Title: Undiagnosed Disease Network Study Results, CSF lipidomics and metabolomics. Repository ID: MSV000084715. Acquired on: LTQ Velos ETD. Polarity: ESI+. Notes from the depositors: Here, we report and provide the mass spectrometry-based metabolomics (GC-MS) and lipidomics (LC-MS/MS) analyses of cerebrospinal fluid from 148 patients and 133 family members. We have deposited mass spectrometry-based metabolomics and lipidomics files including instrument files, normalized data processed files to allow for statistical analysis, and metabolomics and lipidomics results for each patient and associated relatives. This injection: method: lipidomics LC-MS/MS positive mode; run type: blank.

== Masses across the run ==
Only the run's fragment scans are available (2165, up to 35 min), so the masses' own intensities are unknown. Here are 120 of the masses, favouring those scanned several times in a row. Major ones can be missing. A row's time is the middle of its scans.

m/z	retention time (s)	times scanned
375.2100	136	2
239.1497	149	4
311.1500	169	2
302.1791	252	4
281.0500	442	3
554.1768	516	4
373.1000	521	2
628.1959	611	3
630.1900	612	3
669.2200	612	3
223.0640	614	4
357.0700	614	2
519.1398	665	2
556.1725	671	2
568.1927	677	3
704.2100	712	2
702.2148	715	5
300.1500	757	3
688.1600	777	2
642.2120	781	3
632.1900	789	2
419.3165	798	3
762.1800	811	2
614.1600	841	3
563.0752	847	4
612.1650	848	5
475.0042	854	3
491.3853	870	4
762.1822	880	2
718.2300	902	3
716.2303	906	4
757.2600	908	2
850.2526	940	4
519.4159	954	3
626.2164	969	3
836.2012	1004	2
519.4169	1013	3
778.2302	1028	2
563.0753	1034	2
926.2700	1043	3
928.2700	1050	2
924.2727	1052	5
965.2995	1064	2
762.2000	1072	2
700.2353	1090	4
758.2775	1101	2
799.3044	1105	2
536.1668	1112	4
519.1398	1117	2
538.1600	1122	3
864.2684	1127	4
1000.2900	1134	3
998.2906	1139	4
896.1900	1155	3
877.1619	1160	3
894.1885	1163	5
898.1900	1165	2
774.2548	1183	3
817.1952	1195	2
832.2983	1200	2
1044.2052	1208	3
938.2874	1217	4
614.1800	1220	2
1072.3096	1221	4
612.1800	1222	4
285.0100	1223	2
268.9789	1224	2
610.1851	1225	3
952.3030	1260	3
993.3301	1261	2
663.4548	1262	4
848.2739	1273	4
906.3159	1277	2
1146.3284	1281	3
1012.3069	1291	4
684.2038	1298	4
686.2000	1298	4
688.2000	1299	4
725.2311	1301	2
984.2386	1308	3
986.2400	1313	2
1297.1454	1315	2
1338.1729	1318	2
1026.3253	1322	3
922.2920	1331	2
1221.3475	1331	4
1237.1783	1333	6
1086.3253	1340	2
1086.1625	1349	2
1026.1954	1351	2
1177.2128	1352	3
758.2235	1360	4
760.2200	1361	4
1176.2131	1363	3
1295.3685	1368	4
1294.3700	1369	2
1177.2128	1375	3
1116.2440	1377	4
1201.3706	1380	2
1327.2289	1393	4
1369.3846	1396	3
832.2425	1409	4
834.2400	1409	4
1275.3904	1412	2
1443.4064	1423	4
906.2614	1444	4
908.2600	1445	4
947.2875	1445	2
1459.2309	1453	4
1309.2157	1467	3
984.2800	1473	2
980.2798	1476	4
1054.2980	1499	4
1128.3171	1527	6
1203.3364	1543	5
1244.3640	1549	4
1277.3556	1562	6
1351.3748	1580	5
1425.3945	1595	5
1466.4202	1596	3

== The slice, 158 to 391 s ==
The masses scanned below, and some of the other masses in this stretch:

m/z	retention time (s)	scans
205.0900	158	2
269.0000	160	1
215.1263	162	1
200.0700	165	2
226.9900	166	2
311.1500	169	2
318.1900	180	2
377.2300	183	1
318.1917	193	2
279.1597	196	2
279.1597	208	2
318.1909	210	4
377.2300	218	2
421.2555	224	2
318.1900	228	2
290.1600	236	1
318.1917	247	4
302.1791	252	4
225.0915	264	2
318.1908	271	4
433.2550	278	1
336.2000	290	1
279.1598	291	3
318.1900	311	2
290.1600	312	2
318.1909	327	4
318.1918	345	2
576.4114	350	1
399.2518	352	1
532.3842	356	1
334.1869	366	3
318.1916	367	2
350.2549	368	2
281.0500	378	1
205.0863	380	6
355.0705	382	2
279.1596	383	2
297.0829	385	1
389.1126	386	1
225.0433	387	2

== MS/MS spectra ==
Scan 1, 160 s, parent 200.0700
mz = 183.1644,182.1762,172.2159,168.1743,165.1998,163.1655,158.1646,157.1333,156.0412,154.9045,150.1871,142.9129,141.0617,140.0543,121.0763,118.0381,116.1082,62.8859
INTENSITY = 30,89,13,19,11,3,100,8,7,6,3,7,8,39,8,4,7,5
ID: Fragments with one fitting formula: 116.1082 C6H14NO+. No formula scored well. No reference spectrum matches.

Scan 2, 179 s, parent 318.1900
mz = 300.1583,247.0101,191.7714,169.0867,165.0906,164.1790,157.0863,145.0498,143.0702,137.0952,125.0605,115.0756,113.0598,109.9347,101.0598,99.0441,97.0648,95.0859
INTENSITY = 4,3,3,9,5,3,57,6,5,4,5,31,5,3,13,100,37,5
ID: Ion C15H28NO6+, likely [M+NH4]+ of C15H24O6; structure open. Estimated probability 0.92.
Peaks:
  169.0867: C9H13O3+
  165.0906: C10H13O2+
  157.0863: C8H13O3+
  145.0498: C6H9O4+
  143.0702: C7H11O3+
  137.0952: C9H13O+
  125.0605: C7H9O2+
  115.0756: C6H11O2+
  113.0598: C6H9O2+
  101.0598: C5H9O2+
  99.0441: C5H7O2+
  97.0648: C6H9O+
  95.0859: C7H11+

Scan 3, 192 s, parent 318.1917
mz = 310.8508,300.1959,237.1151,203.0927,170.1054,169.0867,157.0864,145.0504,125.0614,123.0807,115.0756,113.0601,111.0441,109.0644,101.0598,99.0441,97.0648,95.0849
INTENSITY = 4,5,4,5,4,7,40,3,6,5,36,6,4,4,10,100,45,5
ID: Ion C15H28NO6+, likely [M+NH4]+ of C15H24O6; structure open. Estimated probability 0.93.
Peaks:
  203.0927: C9H15O5+
  169.0867: C9H13O3+
  157.0864: C8H13O3+
  125.0614: C7H9O2+
  123.0807: C8H11O+
  115.0756: C6H11O2+
  113.0601: C6H9O2+
  109.0644: C7H9O+
  101.0598: C5H9O2+
  99.0441: C5H7O2+
  97.0648: C6H9O+
  95.0849: C7H11+

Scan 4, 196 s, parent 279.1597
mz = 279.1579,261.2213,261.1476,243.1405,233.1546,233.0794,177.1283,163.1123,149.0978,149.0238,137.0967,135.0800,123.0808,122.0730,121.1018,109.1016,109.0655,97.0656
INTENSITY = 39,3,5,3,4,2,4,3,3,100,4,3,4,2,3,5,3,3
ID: Ion C16H23O4+, likely [M+H]+ of C16H22O4; structure open. Estimated probability 0.74. Class: Benzene and substituted derivatives.
Peaks:
  279.1579: C16H23O4+ precursor
  261.1476: C16H21O3+
  177.1283: C12H17O+
  149.0238: C8H5O3+
  137.0967: C9H13O+
  109.1016: C8H13+

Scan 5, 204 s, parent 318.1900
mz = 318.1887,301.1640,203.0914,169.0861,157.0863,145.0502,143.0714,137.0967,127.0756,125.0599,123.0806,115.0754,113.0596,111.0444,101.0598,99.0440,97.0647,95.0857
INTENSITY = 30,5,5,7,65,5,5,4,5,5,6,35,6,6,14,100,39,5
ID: Ion C15H28NO6+, likely [M+NH4]+ of C15H24O6; structure open. Estimated probability 0.93.
Peaks:
  318.1887: C15H28NO6+ precursor
  301.1640: C15H25O6+
  203.0914: C9H15O5+
  169.0861: C9H13O3+
  157.0863: C8H13O3+
  145.0502: C6H9O4+
  143.0714: C7H11O3+
  137.0967: C9H13O+
  127.0756: C7H11O2+
  125.0599: C7H9O2+
  123.0806: C8H11O+
  115.0754: C6H11O2+
  113.0596: C6H9O2+
  111.0444: C6H7O2+
  101.0598: C5H9O2+
  99.0440: C5H7O2+
  97.0647: C6H9O+
  95.0857: C7H11+

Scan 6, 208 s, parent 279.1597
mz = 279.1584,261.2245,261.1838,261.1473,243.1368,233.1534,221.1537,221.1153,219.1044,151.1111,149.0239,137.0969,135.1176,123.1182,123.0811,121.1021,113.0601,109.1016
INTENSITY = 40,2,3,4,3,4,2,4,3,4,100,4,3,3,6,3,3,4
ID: Ion C16H23O4+, likely [M+H]+ of C16H22O4; structure open. Estimated probability 0.73. Class: Benzene and substituted derivatives.
Peaks:
  279.1584: C16H23O4+ precursor
  149.0239: C8H5O3+
  123.0811: C8H11O+

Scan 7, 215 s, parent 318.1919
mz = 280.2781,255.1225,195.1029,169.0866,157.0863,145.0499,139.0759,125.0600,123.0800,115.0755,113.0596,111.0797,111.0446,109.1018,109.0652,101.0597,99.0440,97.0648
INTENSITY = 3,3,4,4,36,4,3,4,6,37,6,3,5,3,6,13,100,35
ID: Ion C15H28NO6+, likely [M+NH4]+ of C15H24O6; structure open. Estimated probability 0.92.
Peaks:
  157.0863: C8H13O3+
  145.0499: C6H9O4+
  125.0600: C7H9O2+
  123.0800: C8H11O+
  115.0755: C6H11O2+
  113.0596: C6H9O2+
  111.0446: C6H7O2+
  109.0652: C7H9O+
  101.0597: C5H9O2+
  99.0440: C5H7O2+
  97.0648: C6H9O+

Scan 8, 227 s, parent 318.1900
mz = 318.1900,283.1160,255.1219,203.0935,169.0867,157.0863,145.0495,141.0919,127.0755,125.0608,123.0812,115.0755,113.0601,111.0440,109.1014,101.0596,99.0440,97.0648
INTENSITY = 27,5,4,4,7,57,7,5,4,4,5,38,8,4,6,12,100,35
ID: Ion C15H28NO6+, likely [M+NH4]+ of C15H24O6; structure open. Estimated probability 0.93.
Peaks:
  318.1900: C15H28NO6+ precursor
  255.1219: C13H19O5+
  203.0935: C9H15O5+
  169.0867: C9H13O3+
  157.0863: C8H13O3+
  145.0495: C6H9O4+
  141.0919: C8H13O2+
  127.0755: C7H11O2+
  125.0608: C7H9O2+
  123.0812: C8H11O+
  115.0755: C6H11O2+
  113.0601: C6H9O2+
  111.0440: C6H7O2+
  109.1014: C8H13+
  101.0596: C5H9O2+
  99.0440: C5H7O2+
  97.0648: C6H9O+

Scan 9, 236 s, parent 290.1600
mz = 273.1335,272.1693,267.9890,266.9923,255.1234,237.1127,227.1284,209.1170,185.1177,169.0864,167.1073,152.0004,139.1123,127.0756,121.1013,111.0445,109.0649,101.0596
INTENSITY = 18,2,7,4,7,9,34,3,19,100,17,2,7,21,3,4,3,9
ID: Ion C13H24NO6+, likely [M+NH4]+ of C13H20O6; structure open. Estimated probability 0.90.
Peaks:
  273.1335: C13H21O6+
  255.1234: C13H19O5+
  237.1127: C13H17O4+
  227.1284: C12H19O4+
  185.1177: C10H17O3+
  169.0864: C9H13O3+
  167.1073: C10H15O2+
  139.1123: C9H15O+
  127.0756: C7H11O2+
  111.0445: C6H7O2+
  101.0596: C5H9O2+
Candidates for C13H20O6 [M+NH4]+, with the chance of each:
  6,8-dioxotridecanedioic acid, O=C(O)CCCCC(=O)CC(=O)CCCCC(=O)O, p=5%
  CCC1CC(=O)OC(C)CC(=O)OC(C)CC(=O)O1, p=3%
  CC(C)(CC(=O)CC(=O)CC(C)(C)C(=O)O)C(=O)O (in silico), p=3%
  not listed, p=89%

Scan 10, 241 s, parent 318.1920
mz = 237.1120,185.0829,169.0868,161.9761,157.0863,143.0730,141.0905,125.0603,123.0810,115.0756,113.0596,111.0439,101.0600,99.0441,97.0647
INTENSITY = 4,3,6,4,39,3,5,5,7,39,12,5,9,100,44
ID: Ion C15H28NO6+, likely [M+NH4]+ of C15H24O6; structure open. Estimated probability 0.93.
Peaks:
  169.0868: C9H13O3+
  157.0863: C8H13O3+
  141.0905: C8H13O2+
  125.0603: C7H9O2+
  123.0810: C8H11O+
  115.0756: C6H11O2+
  113.0596: C6H9O2+
  111.0439: C6H7O2+
  101.0600: C5H9O2+
  99.0441: C5H7O2+
  97.0647: C6H9O+

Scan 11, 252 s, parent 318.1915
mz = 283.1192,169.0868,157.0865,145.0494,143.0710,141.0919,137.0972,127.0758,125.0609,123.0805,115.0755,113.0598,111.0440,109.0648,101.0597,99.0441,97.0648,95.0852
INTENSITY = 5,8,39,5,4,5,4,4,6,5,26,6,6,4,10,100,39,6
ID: Ion C15H28NO6+, likely [M+NH4]+ of C15H24O6; structure open. Estimated probability 0.93.
Peaks:
  169.0868: C9H13O3+
  157.0865: C8H13O3+
  145.0494: C6H9O4+
  143.0710: C7H11O3+
  141.0919: C8H13O2+
  137.0972: C9H13O+
  125.0609: C7H9O2+
  123.0805: C8H11O+
  115.0755: C6H11O2+
  113.0598: C6H9O2+
  111.0440: C6H7O2+
  109.0648: C7H9O+
  101.0597: C5H9O2+
  99.0441: C5H7O2+
  97.0648: C6H9O+
  95.0852: C7H11+

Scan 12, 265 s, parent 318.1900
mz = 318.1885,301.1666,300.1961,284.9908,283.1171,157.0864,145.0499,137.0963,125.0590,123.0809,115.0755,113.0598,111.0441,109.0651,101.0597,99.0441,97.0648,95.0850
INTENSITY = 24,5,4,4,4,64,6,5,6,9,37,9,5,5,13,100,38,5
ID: Ion C15H28NO6+, likely [M+NH4]+ of C15H24O6; structure open. Estimated probability 0.93.
Peaks:
  318.1885: C15H28NO6+ precursor
  301.1666: C15H25O6+
  157.0864: C8H13O3+
  145.0499: C6H9O4+
  137.0963: C9H13O+
  125.0590: C7H9O2+
  123.0809: C8H11O+
  115.0755: C6H11O2+
  113.0598: C6H9O2+
  111.0441: C6H7O2+
  109.0651: C7H9O+
  101.0597: C5H9O2+
  99.0441: C5H7O2+
  97.0648: C6H9O+
  95.0850: C7H11+

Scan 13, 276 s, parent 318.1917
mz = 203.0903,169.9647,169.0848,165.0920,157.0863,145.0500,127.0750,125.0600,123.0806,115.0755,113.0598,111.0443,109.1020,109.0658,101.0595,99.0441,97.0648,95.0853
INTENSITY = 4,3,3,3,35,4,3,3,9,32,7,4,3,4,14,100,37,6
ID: Ion C15H28NO6+, likely [M+NH4]+ of C15H24O6; structure open. Estimated probability 0.93.
Peaks:
  157.0863: C8H13O3+
  123.0806: C8H11O+
  115.0755: C6H11O2+
  113.0598: C6H9O2+
  101.0595: C5H9O2+
  99.0441: C5H7O2+
  97.0648: C6H9O+
  95.0853: C7H11+

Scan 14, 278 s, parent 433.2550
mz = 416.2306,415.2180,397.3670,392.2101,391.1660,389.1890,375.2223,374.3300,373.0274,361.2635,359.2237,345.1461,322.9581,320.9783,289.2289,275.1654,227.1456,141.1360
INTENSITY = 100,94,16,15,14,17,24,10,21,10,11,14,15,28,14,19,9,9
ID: Losses from the precursor: NH3 to 416.2306. Ranked ion formulas (unconfirmed): C20H37N2O8+, score 0.53. Assuming C20H37N2O8+: peaks explained: 416.2306 C20H34NO8+, 389.1890 C17H29N2O8+, 289.2289 C18H29N2O+, 275.1654 C17H23O3+. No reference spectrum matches.

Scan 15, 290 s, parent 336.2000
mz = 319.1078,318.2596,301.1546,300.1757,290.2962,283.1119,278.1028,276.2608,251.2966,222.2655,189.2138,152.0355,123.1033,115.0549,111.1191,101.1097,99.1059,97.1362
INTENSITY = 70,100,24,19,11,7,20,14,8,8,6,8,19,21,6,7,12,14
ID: Tentative composition C15H30NO7+. This ion alone may not settle the call. Much of the strong signal is not assigned to this ion.

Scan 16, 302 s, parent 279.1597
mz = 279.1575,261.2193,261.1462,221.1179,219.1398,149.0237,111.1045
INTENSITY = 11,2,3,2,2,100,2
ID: Ion C16H23O4+, likely [M+H]+ of C16H22O4; structure open. Estimated probability 1.00. Class: Benzene and substituted derivatives.
Peaks:
  279.1575: C16H23O4+ precursor
  149.0237: C8H5O3+

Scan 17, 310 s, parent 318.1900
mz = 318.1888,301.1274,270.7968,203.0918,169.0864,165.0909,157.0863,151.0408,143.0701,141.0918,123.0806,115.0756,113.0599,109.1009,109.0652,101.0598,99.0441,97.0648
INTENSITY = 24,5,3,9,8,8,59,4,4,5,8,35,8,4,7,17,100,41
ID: Ion C15H28NO6+, likely [M+NH4]+ of C15H24O6; structure open. Estimated probability 0.93.
Peaks:
  318.1888: C15H28NO6+ precursor
  203.0918: C9H15O5+
  169.0864: C9H13O3+
  165.0909: C10H13O2+
  157.0863: C8H13O3+
  141.0918: C8H13O2+
  123.0806: C8H11O+
  115.0756: C6H11O2+
  113.0599: C6H9O2+
  109.1009: C8H13+
  109.0652: C7H9O+
  101.0598: C5H9O2+
  99.0441: C5H7O2+
  97.0648: C6H9O+

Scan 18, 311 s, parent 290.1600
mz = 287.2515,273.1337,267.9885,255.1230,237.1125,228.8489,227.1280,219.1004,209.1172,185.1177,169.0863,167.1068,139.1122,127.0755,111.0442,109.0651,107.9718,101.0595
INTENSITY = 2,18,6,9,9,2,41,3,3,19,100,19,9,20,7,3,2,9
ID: Ion C13H24NO6+, likely [M+NH4]+ of C13H20O6; structure open. Estimated probability 0.90.
Peaks:
  273.1337: C13H21O6+
  255.1230: C13H19O5+
  237.1125: C13H17O4+
  227.1280: C12H19O4+
  185.1177: C10H17O3+
  169.0863: C9H13O3+
  167.1068: C10H15O2+
  139.1122: C9H15O+
  127.0755: C7H11O2+
  111.0442: C6H7O2+
  101.0595: C5H9O2+
Candidates for C13H20O6 [M+NH4]+, with the chance of each:
  6,8-dioxotridecanedioic acid, O=C(O)CCCCC(=O)CC(=O)CCCCC(=O)O, p=5%
  CCC1CC(=O)OC(C)CC(=O)OC(C)CC(=O)O1, p=3%
  CC(C)(CC(=O)CC(=O)CC(C)(C)C(=O)O)C(=O)O (in silico), p=3%
  not listed, p=89%

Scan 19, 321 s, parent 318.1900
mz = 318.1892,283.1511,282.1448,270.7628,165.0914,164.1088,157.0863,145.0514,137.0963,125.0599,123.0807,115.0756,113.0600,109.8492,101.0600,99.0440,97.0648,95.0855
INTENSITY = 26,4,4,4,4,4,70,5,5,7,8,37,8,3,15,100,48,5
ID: Ion C15H28NO6+, likely [M+NH4]+ of C15H24O6; structure open. Estimated probability 0.93.
Peaks:
  318.1892: C15H28NO6+ precursor
  165.0914: C10H13O2+
  157.0863: C8H13O3+
  137.0963: C9H13O+
  125.0599: C7H9O2+
  123.0807: C8H11O+
  115.0756: C6H11O2+
  113.0600: C6H9O2+
  101.0600: C5H9O2+
  99.0440: C5H7O2+
  97.0648: C6H9O+
  95.0855: C7H11+

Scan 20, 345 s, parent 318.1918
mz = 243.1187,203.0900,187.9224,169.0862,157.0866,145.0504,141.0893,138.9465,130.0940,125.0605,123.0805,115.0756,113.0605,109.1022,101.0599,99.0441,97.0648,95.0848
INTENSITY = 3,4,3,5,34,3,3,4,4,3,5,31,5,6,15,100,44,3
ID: Ion C15H28NO6+, likely [M+NH4]+ of C15H24O6; structure open. Estimated probability 0.93.
Peaks:
  169.0862: C9H13O3+
  157.0866: C8H13O3+
  123.0805: C8H11O+
  115.0756: C6H11O2+
  113.0605: C6H9O2+
  109.1022: C8H13+
  101.0599: C5H9O2+
  99.0441: C5H7O2+
  97.0648: C6H9O+

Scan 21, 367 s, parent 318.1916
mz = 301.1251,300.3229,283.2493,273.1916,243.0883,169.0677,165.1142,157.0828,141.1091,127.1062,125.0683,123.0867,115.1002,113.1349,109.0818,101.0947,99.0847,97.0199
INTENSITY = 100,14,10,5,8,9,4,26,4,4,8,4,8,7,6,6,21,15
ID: Composition C15H28NO6+; not identified further. A better scan would help confirm this. Much of the strong signal is not assigned to this ion.

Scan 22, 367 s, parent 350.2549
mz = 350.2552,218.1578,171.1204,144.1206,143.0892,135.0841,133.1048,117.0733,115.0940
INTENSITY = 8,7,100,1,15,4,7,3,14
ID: Ranked ion formulas (unconfirmed): C18H40NOS2+, score 0.14. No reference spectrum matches.

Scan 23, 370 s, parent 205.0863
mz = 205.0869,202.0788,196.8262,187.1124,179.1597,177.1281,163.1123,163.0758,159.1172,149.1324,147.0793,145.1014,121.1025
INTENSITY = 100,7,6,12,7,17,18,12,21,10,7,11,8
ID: Tentative composition C12H13O3+. A better scan would help confirm this.

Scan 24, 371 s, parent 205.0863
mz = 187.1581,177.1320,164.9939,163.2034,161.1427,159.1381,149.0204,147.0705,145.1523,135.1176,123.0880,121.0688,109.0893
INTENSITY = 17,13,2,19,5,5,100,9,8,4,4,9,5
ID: Tentative composition C12H13O3+. A better scan would help confirm this. Much of the strong signal is not assigned to this ion.

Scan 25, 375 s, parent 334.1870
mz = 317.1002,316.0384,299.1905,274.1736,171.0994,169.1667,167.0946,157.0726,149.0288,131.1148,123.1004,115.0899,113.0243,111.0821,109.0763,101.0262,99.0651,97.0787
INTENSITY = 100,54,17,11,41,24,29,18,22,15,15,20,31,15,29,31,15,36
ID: Fragments with one fitting formula: 113.0243 C5H5O3+, 111.0821 C7H11O+, 109.0763 C6H9N2+, 99.0651 C3H7N4+. No formula scored well. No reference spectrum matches.

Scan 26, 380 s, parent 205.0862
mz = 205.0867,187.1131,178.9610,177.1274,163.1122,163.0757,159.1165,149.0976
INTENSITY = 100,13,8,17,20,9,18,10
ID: Tentative composition C12H13O3+. A better scan would help confirm this.

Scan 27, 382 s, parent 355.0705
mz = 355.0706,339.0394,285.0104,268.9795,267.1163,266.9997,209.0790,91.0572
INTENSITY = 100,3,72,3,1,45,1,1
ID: Reads as siloxane background ion. Estimated probability 0.95.

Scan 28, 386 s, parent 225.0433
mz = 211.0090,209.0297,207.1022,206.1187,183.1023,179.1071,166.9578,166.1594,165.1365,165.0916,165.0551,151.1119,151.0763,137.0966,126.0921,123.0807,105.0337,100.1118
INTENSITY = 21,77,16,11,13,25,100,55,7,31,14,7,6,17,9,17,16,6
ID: No formula scored well. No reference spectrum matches.

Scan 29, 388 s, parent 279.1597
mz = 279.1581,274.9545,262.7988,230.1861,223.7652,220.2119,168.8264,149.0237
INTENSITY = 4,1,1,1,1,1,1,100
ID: Ion C16H23O4+, likely [M+H]+ of C16H22O4; structure open. Estimated probability 0.87. Class: Benzene and substituted derivatives.
Peaks:
  279.1581: C16H23O4+ precursor
  149.0237: C8H5O3+
Candidates for C16H22O4 [M+H]+, with the chance of each:
  Dibutyl phthalate, CCCCOC(=O)c1ccccc1C(=O)OCCCC, p=15%
  Diisobutyl phthalate, CC(C)COC(=O)c1ccccc1C(=O)OCC(C)C, p=6%
  Octyl hydrogen phthalate, CCCCCCCCOC(=O)c1ccccc1C(=O)O, p=6%
  not listed, p=73%

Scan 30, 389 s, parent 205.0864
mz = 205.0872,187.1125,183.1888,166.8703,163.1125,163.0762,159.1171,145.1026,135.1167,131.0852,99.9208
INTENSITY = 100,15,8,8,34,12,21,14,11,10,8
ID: Tentative composition C12H13O3+. A better scan would help confirm this.

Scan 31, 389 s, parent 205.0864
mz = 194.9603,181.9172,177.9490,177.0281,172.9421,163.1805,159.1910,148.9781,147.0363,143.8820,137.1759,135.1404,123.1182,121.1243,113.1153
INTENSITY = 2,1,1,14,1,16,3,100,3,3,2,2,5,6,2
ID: Composition C12H13O3+; not identified further. A better scan would help confirm this. Much of the strong signal is not assigned to this ion.

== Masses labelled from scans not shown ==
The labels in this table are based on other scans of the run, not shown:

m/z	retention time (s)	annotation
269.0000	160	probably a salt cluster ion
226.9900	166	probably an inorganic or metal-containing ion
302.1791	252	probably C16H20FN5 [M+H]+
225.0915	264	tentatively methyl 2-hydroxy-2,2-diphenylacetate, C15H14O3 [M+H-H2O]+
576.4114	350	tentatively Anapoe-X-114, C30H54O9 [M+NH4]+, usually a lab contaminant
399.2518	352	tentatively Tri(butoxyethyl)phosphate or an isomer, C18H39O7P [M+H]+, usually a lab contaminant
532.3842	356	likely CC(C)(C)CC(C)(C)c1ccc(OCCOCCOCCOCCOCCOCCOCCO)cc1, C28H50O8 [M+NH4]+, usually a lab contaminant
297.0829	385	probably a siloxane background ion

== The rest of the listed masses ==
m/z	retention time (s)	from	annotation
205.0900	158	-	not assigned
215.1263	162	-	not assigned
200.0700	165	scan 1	not assigned
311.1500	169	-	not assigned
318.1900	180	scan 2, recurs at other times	probably C15H24O6 [M+NH4]+ (perhaps background, or a peak's tail)
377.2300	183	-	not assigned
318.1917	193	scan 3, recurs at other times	probably C15H24O6 [M+NH4]+ (perhaps background, or a peak's tail)
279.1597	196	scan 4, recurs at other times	probably C16H22O4 [M+H]+ (perhaps background, or a peak's tail)
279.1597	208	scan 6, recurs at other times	probably C16H22O4 [M+H]+ (perhaps background, or a peak's tail)
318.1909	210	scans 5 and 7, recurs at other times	probably C15H24O6 [M+NH4]+ (perhaps background, or a peak's tail)
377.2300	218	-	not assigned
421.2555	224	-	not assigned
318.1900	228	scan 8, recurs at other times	probably C15H24O6 [M+NH4]+ (perhaps background, or a peak's tail)
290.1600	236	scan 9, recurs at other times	probably C13H20O6 [M+NH4]+ (perhaps background, or a peak's tail)
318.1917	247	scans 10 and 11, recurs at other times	probably C15H24O6 [M+NH4]+ (perhaps background, or a peak's tail)
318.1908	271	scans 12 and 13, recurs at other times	probably C15H24O6 [M+NH4]+ (perhaps background, or a peak's tail)
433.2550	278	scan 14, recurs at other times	not assigned (perhaps background, or a peak's tail)
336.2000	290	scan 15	tentatively C15H30NO7+ (the spectrum may be mixed)
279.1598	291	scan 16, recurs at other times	probably C16H22O4 [M+H]+ (perhaps background, or a peak's tail)
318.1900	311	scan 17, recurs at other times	probably C15H24O6 [M+NH4]+ (perhaps background, or a peak's tail)
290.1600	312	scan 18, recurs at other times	probably C13H20O6 [M+NH4]+ (perhaps background, or a peak's tail)
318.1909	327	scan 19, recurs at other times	probably C15H24O6 [M+NH4]+ (perhaps background, or a peak's tail)
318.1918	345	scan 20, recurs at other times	probably C15H24O6 [M+NH4]+ (perhaps background, or a peak's tail)
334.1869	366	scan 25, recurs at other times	not assigned (perhaps background, or a peak's tail)
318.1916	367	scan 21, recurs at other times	probably C15H28NO6+ (the spectrum may be mixed) (perhaps background, or a peak's tail)
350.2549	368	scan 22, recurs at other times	not assigned (perhaps background, or a peak's tail)
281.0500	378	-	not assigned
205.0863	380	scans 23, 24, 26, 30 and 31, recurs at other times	tentatively C12H13O3+ (perhaps background, or a peak's tail)
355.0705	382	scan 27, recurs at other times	probably a siloxane background ion (perhaps background, or a peak's tail)
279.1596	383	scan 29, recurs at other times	probably C16H22O4 [M+H]+ (perhaps background, or a peak's tail)
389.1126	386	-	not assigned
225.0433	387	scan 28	not assigned